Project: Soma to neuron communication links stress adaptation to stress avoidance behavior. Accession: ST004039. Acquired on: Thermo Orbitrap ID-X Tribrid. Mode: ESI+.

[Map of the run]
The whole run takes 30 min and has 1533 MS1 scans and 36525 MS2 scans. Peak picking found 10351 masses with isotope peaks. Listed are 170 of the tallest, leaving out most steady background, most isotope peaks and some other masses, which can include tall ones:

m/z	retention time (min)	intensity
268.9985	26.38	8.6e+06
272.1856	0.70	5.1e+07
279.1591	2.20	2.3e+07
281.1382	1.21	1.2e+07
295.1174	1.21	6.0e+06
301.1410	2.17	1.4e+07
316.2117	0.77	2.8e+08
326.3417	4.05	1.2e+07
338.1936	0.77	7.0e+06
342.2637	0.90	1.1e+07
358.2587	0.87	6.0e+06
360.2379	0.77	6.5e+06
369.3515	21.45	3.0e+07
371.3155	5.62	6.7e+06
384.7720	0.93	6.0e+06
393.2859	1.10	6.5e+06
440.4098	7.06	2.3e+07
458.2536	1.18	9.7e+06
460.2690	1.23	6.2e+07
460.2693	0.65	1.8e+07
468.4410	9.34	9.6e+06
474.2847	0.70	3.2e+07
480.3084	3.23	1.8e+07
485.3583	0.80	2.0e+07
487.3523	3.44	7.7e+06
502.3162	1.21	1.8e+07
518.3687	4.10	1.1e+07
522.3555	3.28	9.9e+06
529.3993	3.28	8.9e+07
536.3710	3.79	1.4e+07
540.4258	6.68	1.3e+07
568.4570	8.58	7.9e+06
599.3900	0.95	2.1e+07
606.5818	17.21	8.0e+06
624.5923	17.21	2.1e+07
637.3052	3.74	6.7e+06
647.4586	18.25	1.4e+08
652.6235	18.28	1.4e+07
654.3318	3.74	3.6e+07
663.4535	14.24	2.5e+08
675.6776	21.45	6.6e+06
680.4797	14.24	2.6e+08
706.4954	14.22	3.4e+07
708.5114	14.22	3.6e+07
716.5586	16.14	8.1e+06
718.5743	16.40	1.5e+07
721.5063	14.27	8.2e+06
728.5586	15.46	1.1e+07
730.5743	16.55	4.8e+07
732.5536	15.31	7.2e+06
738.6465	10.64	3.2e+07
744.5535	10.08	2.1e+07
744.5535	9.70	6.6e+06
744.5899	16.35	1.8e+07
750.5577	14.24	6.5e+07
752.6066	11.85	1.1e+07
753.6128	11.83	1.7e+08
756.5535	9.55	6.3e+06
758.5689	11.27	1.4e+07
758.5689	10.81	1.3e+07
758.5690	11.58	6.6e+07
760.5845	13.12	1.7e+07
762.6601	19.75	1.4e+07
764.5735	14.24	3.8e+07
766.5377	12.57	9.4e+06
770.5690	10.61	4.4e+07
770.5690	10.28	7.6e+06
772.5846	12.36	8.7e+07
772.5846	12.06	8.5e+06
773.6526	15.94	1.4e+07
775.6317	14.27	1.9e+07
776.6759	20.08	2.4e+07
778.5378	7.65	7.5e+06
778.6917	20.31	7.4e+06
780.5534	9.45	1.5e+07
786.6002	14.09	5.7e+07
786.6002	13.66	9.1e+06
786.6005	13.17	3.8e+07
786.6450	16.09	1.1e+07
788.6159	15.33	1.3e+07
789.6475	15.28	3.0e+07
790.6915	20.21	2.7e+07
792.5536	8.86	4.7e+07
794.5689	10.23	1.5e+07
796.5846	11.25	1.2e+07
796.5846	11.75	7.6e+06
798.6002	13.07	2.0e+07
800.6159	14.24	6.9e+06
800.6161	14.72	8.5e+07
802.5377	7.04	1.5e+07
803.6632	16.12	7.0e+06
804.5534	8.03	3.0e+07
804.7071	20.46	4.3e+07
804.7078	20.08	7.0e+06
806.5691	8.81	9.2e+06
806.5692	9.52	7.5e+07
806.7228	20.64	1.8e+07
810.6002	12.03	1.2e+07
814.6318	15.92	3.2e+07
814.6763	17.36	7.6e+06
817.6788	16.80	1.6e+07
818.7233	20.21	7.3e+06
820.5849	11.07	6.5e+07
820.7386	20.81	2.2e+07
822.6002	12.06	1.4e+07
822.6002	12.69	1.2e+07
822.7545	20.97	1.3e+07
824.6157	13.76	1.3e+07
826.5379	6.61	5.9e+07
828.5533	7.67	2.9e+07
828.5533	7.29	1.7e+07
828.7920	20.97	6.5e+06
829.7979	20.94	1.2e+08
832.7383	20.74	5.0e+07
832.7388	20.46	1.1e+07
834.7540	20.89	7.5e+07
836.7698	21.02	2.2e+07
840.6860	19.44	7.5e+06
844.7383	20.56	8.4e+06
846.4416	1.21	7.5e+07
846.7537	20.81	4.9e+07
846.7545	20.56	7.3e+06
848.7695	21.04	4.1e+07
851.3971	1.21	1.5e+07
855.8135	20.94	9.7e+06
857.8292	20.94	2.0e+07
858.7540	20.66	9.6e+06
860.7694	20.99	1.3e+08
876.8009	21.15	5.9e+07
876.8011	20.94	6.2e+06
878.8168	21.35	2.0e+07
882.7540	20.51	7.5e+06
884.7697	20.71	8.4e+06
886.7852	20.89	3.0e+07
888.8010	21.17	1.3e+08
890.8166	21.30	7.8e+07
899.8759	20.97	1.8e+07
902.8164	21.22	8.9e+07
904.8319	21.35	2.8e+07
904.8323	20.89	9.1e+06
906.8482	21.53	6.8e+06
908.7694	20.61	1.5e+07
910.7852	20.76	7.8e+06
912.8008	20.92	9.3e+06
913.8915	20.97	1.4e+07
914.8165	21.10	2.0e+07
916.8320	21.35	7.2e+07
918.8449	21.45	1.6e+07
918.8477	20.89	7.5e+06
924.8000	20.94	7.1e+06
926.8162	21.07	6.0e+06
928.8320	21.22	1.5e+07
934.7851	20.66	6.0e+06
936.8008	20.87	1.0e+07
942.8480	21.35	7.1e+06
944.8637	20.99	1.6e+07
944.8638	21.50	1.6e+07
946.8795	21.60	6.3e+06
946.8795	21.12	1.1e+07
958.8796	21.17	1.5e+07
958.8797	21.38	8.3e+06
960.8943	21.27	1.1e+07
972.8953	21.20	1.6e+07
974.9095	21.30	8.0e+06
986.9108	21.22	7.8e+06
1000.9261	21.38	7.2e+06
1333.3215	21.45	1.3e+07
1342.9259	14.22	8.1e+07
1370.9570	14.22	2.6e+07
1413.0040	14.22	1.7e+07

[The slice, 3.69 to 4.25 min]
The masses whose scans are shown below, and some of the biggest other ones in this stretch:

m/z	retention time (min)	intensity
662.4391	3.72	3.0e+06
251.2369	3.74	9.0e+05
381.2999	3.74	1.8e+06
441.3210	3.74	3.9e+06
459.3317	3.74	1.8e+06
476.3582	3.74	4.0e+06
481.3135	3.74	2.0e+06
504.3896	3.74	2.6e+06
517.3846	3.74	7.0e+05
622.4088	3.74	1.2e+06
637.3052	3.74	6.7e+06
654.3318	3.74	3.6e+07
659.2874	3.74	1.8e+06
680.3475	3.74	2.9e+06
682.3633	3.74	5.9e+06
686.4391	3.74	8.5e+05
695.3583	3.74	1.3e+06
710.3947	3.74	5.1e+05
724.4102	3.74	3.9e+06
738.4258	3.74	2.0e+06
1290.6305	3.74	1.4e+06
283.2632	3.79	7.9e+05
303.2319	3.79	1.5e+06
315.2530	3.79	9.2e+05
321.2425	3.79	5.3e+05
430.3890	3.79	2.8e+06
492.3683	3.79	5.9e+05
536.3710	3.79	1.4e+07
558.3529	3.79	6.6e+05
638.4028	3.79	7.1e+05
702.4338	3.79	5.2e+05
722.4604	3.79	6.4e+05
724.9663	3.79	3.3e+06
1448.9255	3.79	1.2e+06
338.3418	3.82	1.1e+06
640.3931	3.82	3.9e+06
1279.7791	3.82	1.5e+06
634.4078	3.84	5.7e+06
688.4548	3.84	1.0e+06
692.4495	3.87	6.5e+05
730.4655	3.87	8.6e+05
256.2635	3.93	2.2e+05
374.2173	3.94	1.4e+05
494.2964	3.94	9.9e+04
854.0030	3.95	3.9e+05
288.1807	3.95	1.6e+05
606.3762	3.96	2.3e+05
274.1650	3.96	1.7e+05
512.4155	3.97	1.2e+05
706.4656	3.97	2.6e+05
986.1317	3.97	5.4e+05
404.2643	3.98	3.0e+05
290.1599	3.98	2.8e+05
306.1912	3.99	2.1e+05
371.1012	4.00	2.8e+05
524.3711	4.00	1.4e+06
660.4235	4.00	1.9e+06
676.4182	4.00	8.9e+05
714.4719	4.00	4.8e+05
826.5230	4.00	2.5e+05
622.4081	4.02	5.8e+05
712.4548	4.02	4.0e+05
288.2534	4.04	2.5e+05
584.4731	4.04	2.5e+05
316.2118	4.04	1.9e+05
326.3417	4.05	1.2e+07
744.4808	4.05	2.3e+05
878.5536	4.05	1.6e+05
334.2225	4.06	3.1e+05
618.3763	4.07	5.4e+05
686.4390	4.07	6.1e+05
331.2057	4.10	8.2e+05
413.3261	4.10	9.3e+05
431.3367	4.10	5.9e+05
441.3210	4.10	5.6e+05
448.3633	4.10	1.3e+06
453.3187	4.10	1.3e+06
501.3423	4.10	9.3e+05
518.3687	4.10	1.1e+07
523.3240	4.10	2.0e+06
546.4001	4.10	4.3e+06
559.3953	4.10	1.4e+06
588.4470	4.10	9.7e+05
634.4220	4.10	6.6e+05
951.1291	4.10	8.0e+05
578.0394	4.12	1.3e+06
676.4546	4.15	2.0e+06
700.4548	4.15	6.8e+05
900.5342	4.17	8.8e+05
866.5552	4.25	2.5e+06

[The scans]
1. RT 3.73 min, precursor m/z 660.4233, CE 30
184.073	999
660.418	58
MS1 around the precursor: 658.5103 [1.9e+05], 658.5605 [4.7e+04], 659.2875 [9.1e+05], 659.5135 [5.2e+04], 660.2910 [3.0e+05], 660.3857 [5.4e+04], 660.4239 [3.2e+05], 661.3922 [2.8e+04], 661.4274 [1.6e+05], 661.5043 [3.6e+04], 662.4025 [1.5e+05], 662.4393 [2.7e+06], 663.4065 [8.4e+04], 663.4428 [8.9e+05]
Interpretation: A weak lead: PS 28:1, C34H64NO10P, [M+H-H2O]+. A better scan would help confirm this. The spectrum may be mixed.

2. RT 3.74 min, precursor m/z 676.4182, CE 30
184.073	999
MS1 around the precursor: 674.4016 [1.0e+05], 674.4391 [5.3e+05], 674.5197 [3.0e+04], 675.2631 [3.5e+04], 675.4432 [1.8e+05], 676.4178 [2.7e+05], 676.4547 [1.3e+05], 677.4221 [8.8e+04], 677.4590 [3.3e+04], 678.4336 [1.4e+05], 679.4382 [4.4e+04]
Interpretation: Likely the lipid PC 26:3;O2 (C34H62NO10P, [M+H]+).

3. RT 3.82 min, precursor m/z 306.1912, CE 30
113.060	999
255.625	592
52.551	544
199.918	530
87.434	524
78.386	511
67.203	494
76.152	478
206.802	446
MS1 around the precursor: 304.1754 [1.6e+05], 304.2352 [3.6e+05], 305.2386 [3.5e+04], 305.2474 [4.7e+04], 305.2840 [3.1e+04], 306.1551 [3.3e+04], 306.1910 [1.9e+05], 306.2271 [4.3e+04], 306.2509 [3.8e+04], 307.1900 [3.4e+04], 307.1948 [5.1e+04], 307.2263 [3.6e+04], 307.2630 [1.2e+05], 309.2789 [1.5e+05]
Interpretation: Composition C14H28NO6+; not identified further. A better scan would help confirm this. Some main peaks are unassigned, so the spectrum may be mixed.

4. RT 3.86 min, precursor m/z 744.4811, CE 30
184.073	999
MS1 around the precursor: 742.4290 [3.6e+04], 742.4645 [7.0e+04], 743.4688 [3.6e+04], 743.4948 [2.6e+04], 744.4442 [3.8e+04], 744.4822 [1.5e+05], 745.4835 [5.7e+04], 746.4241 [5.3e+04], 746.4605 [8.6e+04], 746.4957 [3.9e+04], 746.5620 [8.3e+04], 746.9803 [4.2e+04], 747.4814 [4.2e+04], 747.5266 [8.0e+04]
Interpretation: Likely the lipid PS 33:3 (C39H70NO10P, [M+H]+).

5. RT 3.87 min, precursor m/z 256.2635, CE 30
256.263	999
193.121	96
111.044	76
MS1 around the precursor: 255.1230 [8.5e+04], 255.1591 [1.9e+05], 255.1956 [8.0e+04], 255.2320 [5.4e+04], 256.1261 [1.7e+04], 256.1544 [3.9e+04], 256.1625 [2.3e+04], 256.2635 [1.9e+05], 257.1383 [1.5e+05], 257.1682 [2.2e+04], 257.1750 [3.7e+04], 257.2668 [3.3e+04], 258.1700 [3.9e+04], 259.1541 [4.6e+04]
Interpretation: Tentative composition C16H34NO+. Possibly formed in the source.

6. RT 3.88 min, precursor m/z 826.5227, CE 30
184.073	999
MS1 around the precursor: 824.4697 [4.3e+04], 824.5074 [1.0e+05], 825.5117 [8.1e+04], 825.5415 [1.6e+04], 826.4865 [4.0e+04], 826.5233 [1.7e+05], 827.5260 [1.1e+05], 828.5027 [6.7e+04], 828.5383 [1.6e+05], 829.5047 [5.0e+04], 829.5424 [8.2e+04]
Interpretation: Tentative composition C44H77NO11P+.

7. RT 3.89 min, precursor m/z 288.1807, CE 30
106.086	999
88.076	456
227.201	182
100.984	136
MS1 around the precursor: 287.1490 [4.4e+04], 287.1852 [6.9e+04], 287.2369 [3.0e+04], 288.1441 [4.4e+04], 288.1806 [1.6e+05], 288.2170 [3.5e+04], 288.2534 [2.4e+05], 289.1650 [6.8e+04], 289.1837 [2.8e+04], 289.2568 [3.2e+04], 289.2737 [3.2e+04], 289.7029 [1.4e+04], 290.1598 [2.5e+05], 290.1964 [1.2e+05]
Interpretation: Composition C14H26NO5+; not identified further. A better scan would help confirm this. The spectrum may be mixed.

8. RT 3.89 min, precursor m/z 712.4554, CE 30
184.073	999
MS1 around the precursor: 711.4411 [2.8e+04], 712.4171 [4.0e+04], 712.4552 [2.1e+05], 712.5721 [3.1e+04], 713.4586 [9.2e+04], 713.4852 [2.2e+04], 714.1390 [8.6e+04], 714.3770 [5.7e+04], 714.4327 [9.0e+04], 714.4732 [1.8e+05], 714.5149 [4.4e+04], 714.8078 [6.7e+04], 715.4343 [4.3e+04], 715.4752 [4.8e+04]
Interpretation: Likely the lipid PS O-32:5 (C38H66NO9P, [M+H]+).

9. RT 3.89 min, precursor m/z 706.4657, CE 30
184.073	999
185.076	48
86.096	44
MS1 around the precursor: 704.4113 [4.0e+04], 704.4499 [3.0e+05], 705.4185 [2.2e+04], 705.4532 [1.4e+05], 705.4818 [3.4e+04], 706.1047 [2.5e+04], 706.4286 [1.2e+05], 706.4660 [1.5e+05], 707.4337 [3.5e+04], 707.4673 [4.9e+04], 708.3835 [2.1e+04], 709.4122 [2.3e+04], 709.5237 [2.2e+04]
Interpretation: [M+H]+ of PS 30:1, C36H68NO10P.

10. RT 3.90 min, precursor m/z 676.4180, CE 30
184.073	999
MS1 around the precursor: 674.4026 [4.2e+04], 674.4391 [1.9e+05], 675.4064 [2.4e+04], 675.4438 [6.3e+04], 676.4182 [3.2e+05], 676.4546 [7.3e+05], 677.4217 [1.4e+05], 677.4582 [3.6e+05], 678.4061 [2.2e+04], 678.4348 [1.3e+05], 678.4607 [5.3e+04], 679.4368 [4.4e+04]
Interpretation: Likely the lipid PC 26:3;O2 (C34H62NO10P, [M+H]+). The spectrum may be mixed.

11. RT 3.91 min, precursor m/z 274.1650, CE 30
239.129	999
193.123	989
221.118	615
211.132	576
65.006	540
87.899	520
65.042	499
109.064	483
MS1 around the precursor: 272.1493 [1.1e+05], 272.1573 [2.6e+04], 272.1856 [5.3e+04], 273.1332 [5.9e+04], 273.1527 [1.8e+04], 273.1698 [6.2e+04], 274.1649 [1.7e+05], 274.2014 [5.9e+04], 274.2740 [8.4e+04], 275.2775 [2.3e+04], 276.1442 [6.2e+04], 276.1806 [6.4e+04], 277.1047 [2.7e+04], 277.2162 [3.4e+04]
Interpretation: Tentative composition C13H24NO5+. A better scan would help confirm this.

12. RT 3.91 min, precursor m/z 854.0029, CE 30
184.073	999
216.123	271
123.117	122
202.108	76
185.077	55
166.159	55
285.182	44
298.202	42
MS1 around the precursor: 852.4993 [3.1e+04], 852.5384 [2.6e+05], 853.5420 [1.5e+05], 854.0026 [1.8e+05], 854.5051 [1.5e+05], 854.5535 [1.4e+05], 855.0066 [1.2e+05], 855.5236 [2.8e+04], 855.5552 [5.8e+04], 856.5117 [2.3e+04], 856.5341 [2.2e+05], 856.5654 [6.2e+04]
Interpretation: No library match. No confident formula. By mass alone: 166.159 C11H20N+, 123.117 C9H15+. The spectrum may be mixed.

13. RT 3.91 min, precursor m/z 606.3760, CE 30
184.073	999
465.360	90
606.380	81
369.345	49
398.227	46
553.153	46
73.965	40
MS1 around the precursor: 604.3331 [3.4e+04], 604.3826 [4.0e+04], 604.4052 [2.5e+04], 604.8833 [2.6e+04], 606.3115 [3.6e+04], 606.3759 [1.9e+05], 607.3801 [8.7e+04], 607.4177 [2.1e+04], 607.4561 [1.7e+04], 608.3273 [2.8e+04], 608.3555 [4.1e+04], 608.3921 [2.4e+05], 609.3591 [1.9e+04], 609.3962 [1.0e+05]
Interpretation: Tentative composition C30H57NO9P+.

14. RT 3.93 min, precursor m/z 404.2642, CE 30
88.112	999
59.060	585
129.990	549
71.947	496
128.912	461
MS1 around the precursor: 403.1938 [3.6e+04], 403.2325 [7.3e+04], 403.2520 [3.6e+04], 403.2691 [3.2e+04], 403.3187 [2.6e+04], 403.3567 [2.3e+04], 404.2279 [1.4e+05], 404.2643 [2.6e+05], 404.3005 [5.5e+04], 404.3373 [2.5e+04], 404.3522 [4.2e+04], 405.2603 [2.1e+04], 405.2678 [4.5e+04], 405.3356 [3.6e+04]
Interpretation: Tentative composition C20H38NO7+. A better scan would help confirm this.

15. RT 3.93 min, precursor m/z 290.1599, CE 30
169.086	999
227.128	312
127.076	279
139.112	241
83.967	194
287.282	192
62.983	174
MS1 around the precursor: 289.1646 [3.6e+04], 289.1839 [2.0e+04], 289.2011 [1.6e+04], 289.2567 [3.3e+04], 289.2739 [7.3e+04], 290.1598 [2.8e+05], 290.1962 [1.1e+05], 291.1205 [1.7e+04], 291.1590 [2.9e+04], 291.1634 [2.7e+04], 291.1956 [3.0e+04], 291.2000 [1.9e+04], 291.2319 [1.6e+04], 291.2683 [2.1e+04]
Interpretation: Assigned ions: 227.128 C12H19O4+, 169.086 C9H13O3+, 139.112 C9H15O+, 127.076 C7H11O2+. Composition C13H24NO6+; not identified further.

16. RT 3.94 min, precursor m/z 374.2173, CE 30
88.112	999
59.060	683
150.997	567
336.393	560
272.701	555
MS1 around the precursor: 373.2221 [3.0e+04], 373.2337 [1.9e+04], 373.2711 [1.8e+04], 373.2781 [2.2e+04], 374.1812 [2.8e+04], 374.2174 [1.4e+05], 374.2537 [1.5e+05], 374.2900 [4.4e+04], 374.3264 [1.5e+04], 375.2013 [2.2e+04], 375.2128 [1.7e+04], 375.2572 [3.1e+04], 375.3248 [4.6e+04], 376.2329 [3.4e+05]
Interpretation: Tentative composition C18H32NO7+. Another ion of the same compound would help confirm this. Some main peaks are unassigned, so the spectrum may be mixed. The spectrum may be mixed.

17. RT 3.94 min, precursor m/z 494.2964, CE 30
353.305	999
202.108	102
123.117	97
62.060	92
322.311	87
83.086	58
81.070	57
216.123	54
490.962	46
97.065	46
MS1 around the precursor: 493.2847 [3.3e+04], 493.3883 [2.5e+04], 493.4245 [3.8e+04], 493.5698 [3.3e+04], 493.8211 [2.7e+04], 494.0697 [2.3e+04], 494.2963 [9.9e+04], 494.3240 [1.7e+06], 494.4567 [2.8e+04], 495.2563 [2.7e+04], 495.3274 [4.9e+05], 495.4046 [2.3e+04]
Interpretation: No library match. Ranked ion formulas (unconfirmed): C23H44NO10+, score 0.65. By mass alone: 123.117 C9H15+, 81.070 C6H9+, 62.060 C2H8NO+. The spectrum may be mixed.

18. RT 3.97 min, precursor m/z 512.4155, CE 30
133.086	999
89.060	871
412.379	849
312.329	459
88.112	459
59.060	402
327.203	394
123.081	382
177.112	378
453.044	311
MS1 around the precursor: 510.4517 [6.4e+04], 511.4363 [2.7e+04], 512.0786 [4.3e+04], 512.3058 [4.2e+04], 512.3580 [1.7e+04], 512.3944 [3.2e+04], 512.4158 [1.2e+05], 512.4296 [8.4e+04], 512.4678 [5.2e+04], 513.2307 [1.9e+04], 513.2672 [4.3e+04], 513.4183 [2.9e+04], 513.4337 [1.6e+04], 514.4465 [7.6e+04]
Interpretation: Tentative composition C26H58NO8+. This spectrum alone may not be enough to confirm it. The spectrum may be mixed.

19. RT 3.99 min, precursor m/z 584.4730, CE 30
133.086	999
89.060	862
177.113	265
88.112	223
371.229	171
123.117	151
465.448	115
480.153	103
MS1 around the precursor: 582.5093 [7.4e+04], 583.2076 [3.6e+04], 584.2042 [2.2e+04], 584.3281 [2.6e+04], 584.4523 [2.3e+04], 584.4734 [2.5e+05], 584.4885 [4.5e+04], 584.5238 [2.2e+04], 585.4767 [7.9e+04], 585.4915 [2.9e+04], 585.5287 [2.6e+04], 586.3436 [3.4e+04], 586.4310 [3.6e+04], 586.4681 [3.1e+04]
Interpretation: Composition C30H66NO9+; not identified further. Likely class: Organooxygen compounds.

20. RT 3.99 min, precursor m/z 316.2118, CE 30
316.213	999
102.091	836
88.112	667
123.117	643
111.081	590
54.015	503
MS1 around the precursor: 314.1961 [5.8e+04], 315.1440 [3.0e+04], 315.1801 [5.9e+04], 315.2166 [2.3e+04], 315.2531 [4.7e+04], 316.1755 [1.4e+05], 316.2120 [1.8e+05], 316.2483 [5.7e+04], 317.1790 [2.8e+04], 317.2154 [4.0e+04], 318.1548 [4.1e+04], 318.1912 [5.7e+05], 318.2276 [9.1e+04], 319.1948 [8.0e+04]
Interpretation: Fragments: 123.117 C9H15+, 102.091 C5H12NO+, 88.112 C5H14N+. Composition C16H30NO5+; not identified further.
Possible structures for C16H29NO5 [M+H]+ (probability):
- COC(=O)CCC(=O)OCCN1C(C)(C)CC(O)CC1(C)C: 0.26
- CCC(CC(O)CC(C)OC(C)=O)C(=O)NC(C)(C)C(C)=O: 0.03
- not listed: 0.71

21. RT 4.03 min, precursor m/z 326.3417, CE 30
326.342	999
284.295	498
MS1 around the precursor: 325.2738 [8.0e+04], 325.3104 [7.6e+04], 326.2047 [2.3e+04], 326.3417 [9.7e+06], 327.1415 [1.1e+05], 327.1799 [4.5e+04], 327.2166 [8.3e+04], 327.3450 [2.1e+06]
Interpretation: Ion C21H44NO+, likely [M+H]+ of C21H43NO; structure open.
Possible structures for C21H43NO [M+H]+ (probability):
- N-propan-2-yloctadecanamide, CCCCCCCCCCCCCCCCCC(=O)NC(C)C: 0.22
- not listed: 0.78

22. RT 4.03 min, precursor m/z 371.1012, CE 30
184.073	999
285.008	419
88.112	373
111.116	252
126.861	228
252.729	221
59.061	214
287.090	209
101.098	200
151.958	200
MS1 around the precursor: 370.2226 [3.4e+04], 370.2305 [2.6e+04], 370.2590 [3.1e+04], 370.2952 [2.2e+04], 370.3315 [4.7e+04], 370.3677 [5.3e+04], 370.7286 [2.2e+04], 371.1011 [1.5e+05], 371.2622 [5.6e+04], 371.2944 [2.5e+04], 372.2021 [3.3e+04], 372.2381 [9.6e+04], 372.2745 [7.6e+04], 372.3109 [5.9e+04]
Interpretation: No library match. No confident formula. By mass alone: 88.112 C5H14N+, 59.061 C2H7N2+. The spectrum may be mixed.

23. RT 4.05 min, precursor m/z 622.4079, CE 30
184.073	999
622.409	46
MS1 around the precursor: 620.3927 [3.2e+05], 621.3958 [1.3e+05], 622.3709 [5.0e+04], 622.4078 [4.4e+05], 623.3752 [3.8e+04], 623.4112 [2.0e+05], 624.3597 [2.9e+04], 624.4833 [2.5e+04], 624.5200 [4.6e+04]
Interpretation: Ion C31H61NO9P+, likely [M]+ of C31H61NO9P; structure open. Likely class: Glycerophospholipids.

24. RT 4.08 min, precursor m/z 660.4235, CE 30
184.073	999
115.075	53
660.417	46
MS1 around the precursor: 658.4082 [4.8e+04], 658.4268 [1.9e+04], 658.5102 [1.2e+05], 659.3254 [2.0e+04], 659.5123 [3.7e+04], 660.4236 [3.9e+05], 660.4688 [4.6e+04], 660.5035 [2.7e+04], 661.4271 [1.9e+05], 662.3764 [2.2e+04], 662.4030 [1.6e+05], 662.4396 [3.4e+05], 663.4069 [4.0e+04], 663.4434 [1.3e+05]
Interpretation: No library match. Ranked ion formulas (unconfirmed): C39H59NNaO6+, score 0.13; C36H63KNO7+, score 0.09. By mass alone: 115.075 C6H11O2+.

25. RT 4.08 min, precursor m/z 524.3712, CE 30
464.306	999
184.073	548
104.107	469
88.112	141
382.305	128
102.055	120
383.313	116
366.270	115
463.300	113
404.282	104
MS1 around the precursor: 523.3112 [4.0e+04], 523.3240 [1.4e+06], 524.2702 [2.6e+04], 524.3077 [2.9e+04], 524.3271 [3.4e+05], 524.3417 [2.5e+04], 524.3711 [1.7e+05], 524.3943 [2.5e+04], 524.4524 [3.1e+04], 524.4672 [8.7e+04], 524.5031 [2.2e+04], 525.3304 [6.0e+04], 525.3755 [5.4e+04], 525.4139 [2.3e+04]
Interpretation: Tentative composition C26H55NO7P+. The spectrum may be mixed.

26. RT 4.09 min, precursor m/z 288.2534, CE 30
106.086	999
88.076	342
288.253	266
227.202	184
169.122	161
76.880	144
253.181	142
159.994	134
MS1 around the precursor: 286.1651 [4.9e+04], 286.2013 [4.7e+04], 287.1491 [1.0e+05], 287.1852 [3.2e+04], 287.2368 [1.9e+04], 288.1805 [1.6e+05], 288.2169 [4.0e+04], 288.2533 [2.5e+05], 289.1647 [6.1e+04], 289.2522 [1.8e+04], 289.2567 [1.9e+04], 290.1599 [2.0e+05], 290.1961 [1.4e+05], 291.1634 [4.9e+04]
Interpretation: Tentatively Lauryl diethanolamide, CCCCCCCCCCCC(=O)N(CCO)CCO or a related isomer (C16H33NO3, [M+H]+). A better scan would help confirm this.
Possible structures for C16H33NO3 [M+H]+ (probability):
- Lauryl diethanolamide, CCCCCCCCCCCC(=O)N(CCO)CCO: 0.29
- not listed: 0.71

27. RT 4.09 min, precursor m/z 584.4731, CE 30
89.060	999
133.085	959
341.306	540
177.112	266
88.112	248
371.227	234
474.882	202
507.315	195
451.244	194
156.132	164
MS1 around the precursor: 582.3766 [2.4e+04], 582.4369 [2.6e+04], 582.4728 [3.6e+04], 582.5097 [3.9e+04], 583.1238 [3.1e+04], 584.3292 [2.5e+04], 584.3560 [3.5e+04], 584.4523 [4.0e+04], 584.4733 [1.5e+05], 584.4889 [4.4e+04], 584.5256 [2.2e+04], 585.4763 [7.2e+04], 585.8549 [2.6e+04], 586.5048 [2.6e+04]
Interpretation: Composition C30H66NO9+; not identified further. Likely class: Organooxygen compounds.

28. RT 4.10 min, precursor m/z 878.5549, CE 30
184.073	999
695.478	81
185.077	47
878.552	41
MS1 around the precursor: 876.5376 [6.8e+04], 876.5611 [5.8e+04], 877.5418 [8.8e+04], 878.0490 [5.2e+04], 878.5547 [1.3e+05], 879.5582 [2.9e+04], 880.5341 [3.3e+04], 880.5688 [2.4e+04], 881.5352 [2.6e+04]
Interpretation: Fragments: 695.478 C43H68O5P+, 184.073 C5H15NO4P+. Tentative composition C48H81NO11P+.

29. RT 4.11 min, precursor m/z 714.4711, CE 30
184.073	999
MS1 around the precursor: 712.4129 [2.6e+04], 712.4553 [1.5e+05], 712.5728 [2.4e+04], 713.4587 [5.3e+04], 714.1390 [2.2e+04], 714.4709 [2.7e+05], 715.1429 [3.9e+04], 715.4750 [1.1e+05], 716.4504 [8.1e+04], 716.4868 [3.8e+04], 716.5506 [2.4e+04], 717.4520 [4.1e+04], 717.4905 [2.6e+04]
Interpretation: Tentative composition C38H69NO9P+. Likely class: Glycerophospholipids. A better scan would help confirm this.

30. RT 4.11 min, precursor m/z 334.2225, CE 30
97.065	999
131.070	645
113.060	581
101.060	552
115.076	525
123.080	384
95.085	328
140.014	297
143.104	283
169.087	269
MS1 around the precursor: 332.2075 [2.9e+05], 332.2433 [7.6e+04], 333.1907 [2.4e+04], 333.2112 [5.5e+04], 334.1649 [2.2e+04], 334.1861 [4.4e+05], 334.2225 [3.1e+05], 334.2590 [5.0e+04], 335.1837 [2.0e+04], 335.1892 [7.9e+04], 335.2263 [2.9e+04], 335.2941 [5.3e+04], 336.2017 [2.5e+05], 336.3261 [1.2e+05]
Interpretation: Peaks explained: 131.070 C6H11O3+, 113.060 C6H9O2+, 97.065 C6H9O+. Ion C16H32NO6+, likely [M+NH4]+ of C16H28O6; structure open. The spectrum may be mixed.

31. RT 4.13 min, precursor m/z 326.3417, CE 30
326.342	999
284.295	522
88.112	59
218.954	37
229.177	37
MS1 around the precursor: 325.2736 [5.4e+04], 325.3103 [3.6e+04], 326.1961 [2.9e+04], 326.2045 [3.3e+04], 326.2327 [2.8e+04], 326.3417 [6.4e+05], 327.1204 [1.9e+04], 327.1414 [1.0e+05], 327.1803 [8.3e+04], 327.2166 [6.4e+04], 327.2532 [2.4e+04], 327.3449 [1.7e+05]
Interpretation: Composition C21H44NO+; not identified further.

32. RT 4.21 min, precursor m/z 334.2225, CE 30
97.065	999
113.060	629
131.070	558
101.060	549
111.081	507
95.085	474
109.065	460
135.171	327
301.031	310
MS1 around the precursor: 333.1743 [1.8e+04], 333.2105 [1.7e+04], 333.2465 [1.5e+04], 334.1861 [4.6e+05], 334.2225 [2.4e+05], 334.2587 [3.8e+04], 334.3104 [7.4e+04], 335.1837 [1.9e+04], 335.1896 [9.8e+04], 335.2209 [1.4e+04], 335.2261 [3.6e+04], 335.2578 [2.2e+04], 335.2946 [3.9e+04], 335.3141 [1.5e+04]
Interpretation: Ion C16H32NO6+, likely [M+NH4]+ of C16H28O6; structure open. The spectrum may be mixed.

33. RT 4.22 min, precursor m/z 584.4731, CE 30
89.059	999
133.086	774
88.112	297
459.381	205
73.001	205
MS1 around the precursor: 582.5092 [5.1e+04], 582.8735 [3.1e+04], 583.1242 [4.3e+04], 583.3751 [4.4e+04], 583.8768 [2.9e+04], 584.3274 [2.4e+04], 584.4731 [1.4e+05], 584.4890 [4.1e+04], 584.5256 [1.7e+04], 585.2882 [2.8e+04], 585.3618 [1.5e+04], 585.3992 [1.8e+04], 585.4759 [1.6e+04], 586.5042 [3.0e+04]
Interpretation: Tentative composition C30H66NO9+.

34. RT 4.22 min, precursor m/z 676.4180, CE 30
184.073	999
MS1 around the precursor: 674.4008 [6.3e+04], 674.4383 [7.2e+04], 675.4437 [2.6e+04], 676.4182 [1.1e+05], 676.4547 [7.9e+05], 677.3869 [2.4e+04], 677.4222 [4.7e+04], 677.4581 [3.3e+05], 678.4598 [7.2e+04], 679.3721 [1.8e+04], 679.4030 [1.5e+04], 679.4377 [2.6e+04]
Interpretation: A weak lead: PC 26:3;O2, C34H62NO10P, [M+H]+. The spectrum may be mixed.

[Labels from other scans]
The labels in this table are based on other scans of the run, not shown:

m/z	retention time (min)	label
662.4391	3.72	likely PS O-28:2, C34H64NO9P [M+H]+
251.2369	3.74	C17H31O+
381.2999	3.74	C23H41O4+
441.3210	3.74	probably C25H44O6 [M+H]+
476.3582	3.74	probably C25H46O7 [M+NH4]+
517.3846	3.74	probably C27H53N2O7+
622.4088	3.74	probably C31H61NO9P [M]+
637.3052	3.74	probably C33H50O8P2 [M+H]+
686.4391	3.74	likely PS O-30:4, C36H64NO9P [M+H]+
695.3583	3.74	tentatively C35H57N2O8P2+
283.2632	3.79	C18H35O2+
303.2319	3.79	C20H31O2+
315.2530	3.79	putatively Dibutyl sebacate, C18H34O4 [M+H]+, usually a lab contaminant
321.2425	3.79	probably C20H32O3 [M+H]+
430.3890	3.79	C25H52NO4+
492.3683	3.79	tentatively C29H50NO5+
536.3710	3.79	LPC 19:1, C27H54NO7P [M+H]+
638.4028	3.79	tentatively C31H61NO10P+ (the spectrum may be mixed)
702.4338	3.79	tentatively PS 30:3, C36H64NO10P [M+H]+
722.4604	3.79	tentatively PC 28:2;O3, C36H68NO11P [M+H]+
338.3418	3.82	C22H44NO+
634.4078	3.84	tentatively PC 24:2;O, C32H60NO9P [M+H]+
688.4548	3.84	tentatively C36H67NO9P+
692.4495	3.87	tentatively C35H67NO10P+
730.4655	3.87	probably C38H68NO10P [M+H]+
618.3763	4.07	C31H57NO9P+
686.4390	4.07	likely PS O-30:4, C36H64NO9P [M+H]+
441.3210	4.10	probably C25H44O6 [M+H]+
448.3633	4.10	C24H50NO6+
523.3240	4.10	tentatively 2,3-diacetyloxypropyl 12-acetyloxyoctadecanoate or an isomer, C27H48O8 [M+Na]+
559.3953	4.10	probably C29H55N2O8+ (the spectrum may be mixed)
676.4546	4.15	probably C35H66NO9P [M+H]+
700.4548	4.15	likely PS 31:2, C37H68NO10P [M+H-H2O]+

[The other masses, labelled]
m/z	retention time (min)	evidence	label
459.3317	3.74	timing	probably [M+H]+ of the molecule that gives 476.3582 (C25H46O7)
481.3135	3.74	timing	probably [M+Na]+ of the molecule that gives 476.3582 (C25H46O7)
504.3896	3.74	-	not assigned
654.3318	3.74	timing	probably [M+NH4]+ of the molecule that gives 637.3052 (C33H50O8P2)
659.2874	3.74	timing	probably [M+Na]+ of the molecule that gives 637.3052 (C33H50O8P2)
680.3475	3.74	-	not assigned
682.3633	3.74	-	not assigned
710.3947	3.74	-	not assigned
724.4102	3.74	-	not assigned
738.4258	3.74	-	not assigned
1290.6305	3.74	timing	probably [2M+NH4]+ of the molecule that gives 637.3052 (C33H50O8P2)
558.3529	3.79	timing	probably [M+Na]+ of the molecule that gives 536.3710 (LPC 19:1)
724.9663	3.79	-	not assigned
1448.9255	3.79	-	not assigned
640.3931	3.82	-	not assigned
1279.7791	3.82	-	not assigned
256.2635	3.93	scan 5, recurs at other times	tentatively C16H34NO+ (perhaps background, or a peak's tail)
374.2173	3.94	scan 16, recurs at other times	tentatively C18H32NO7+ (the spectrum may be mixed) (perhaps background, or a peak's tail)
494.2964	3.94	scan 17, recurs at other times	not assigned (perhaps background, or a peak's tail)
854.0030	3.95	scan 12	not assigned
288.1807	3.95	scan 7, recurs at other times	probably C14H26NO5+ (the spectrum may be mixed) (perhaps background, or a peak's tail)
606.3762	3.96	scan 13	tentatively C30H57NO9P+
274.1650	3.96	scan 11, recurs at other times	tentatively C13H24NO5+ (perhaps background, or a peak's tail)
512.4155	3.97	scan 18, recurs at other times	tentatively C26H58NO8+ (the spectrum may be mixed) (perhaps background, or a peak's tail)
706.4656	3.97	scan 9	PS 30:1, C36H68NO10P [M+H]+
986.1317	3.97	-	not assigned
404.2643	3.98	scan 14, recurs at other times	tentatively C20H38NO7+ (perhaps background, or a peak's tail)
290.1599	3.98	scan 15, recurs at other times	C13H24NO6+ (perhaps background, or a peak's tail)
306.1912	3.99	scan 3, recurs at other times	probably C14H28NO6+ (the spectrum may be mixed) (perhaps background, or a peak's tail)
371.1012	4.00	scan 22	not assigned
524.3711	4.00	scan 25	tentatively C26H55NO7P+ (the spectrum may be mixed)
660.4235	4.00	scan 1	tentatively PS 28:1, C34H64NO10P [M+H-H2O]+ (the spectrum may be mixed)
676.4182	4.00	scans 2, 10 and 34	likely PC 26:3;O2, C34H62NO10P [M+H]+
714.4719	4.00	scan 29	tentatively C38H69NO9P+
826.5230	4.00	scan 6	tentatively C44H77NO11P+
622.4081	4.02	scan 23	probably C31H61NO9P [M]+
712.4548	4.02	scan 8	likely PS O-32:5, C38H66NO9P [M+H]+
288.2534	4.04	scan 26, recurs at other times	tentatively Lauryl diethanolamide or an isomer, C16H33NO3 [M+H]+, usually a lab contaminant (perhaps background, or a peak's tail)
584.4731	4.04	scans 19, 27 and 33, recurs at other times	C30H66NO9+ (perhaps background, or a peak's tail)
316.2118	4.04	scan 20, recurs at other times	C16H30NO5+ (perhaps background, or a peak's tail)
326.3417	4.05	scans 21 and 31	probably C21H43NO [M+H]+
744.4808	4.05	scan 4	likely PS 33:3, C39H70NO10P [M+H]+
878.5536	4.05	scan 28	tentatively C48H81NO11P+
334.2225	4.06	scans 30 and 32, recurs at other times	probably C16H28O6 [M+NH4]+ (the spectrum may be mixed) (perhaps background, or a peak's tail)
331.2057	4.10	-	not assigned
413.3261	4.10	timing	probably [M+H-H2O]+ of the molecule that gives 448.3633 (C24H46O6)
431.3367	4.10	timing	probably [M+H]+ of the molecule that gives 448.3633 (C24H46O6)
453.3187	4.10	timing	probably [M+Na]+ of the molecule that gives 448.3633 (C24H46O6)
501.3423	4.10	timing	probably [M+H]+ of the molecule that gives 523.3240 (C27H48O8)
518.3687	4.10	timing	probably [M+NH4]+ of the molecule that gives 523.3240 (C27H48O8)
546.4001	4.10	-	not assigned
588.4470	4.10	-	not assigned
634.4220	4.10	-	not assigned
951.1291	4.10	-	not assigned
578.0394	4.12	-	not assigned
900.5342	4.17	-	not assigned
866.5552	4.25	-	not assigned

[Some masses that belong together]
- At 3.74 min, 4 masses probably come from one molecule, C33H50O8P2: 637.3052 [M+H]+, 659.2874 [M+Na]+, 654.3318 [M+NH4]+ and 1290.6305 [2M+NH4]+.
- At 3.74 min, 3 masses probably come from one molecule, C25H46O7: 476.3582 [M+NH4]+, 459.3317 [M+H]+ and 481.3135 [M+Na]+.
- At 3.79 min, 2 masses probably come from one molecule, LPC 19:1 (C27H54NO7P): 536.3710 [M+H]+ and 558.3529 [M+Na]+.
- At 4.10 min, 3 masses probably come from one molecule, tentatively 2,3-diacetyloxypropyl 12-acetyloxyoctadecanoate or an isomer (C27H48O8): 523.3240 [M+Na]+, 501.3423 [M+H]+ and 518.3687 [M+NH4]+.
- At 4.10 min, 4 masses probably come from one molecule, C24H46O6: 448.3633 [M+NH4]+, 431.3367 [M+H]+, 453.3187 [M+Na]+ and 413.3261 [M+H-H2O]+.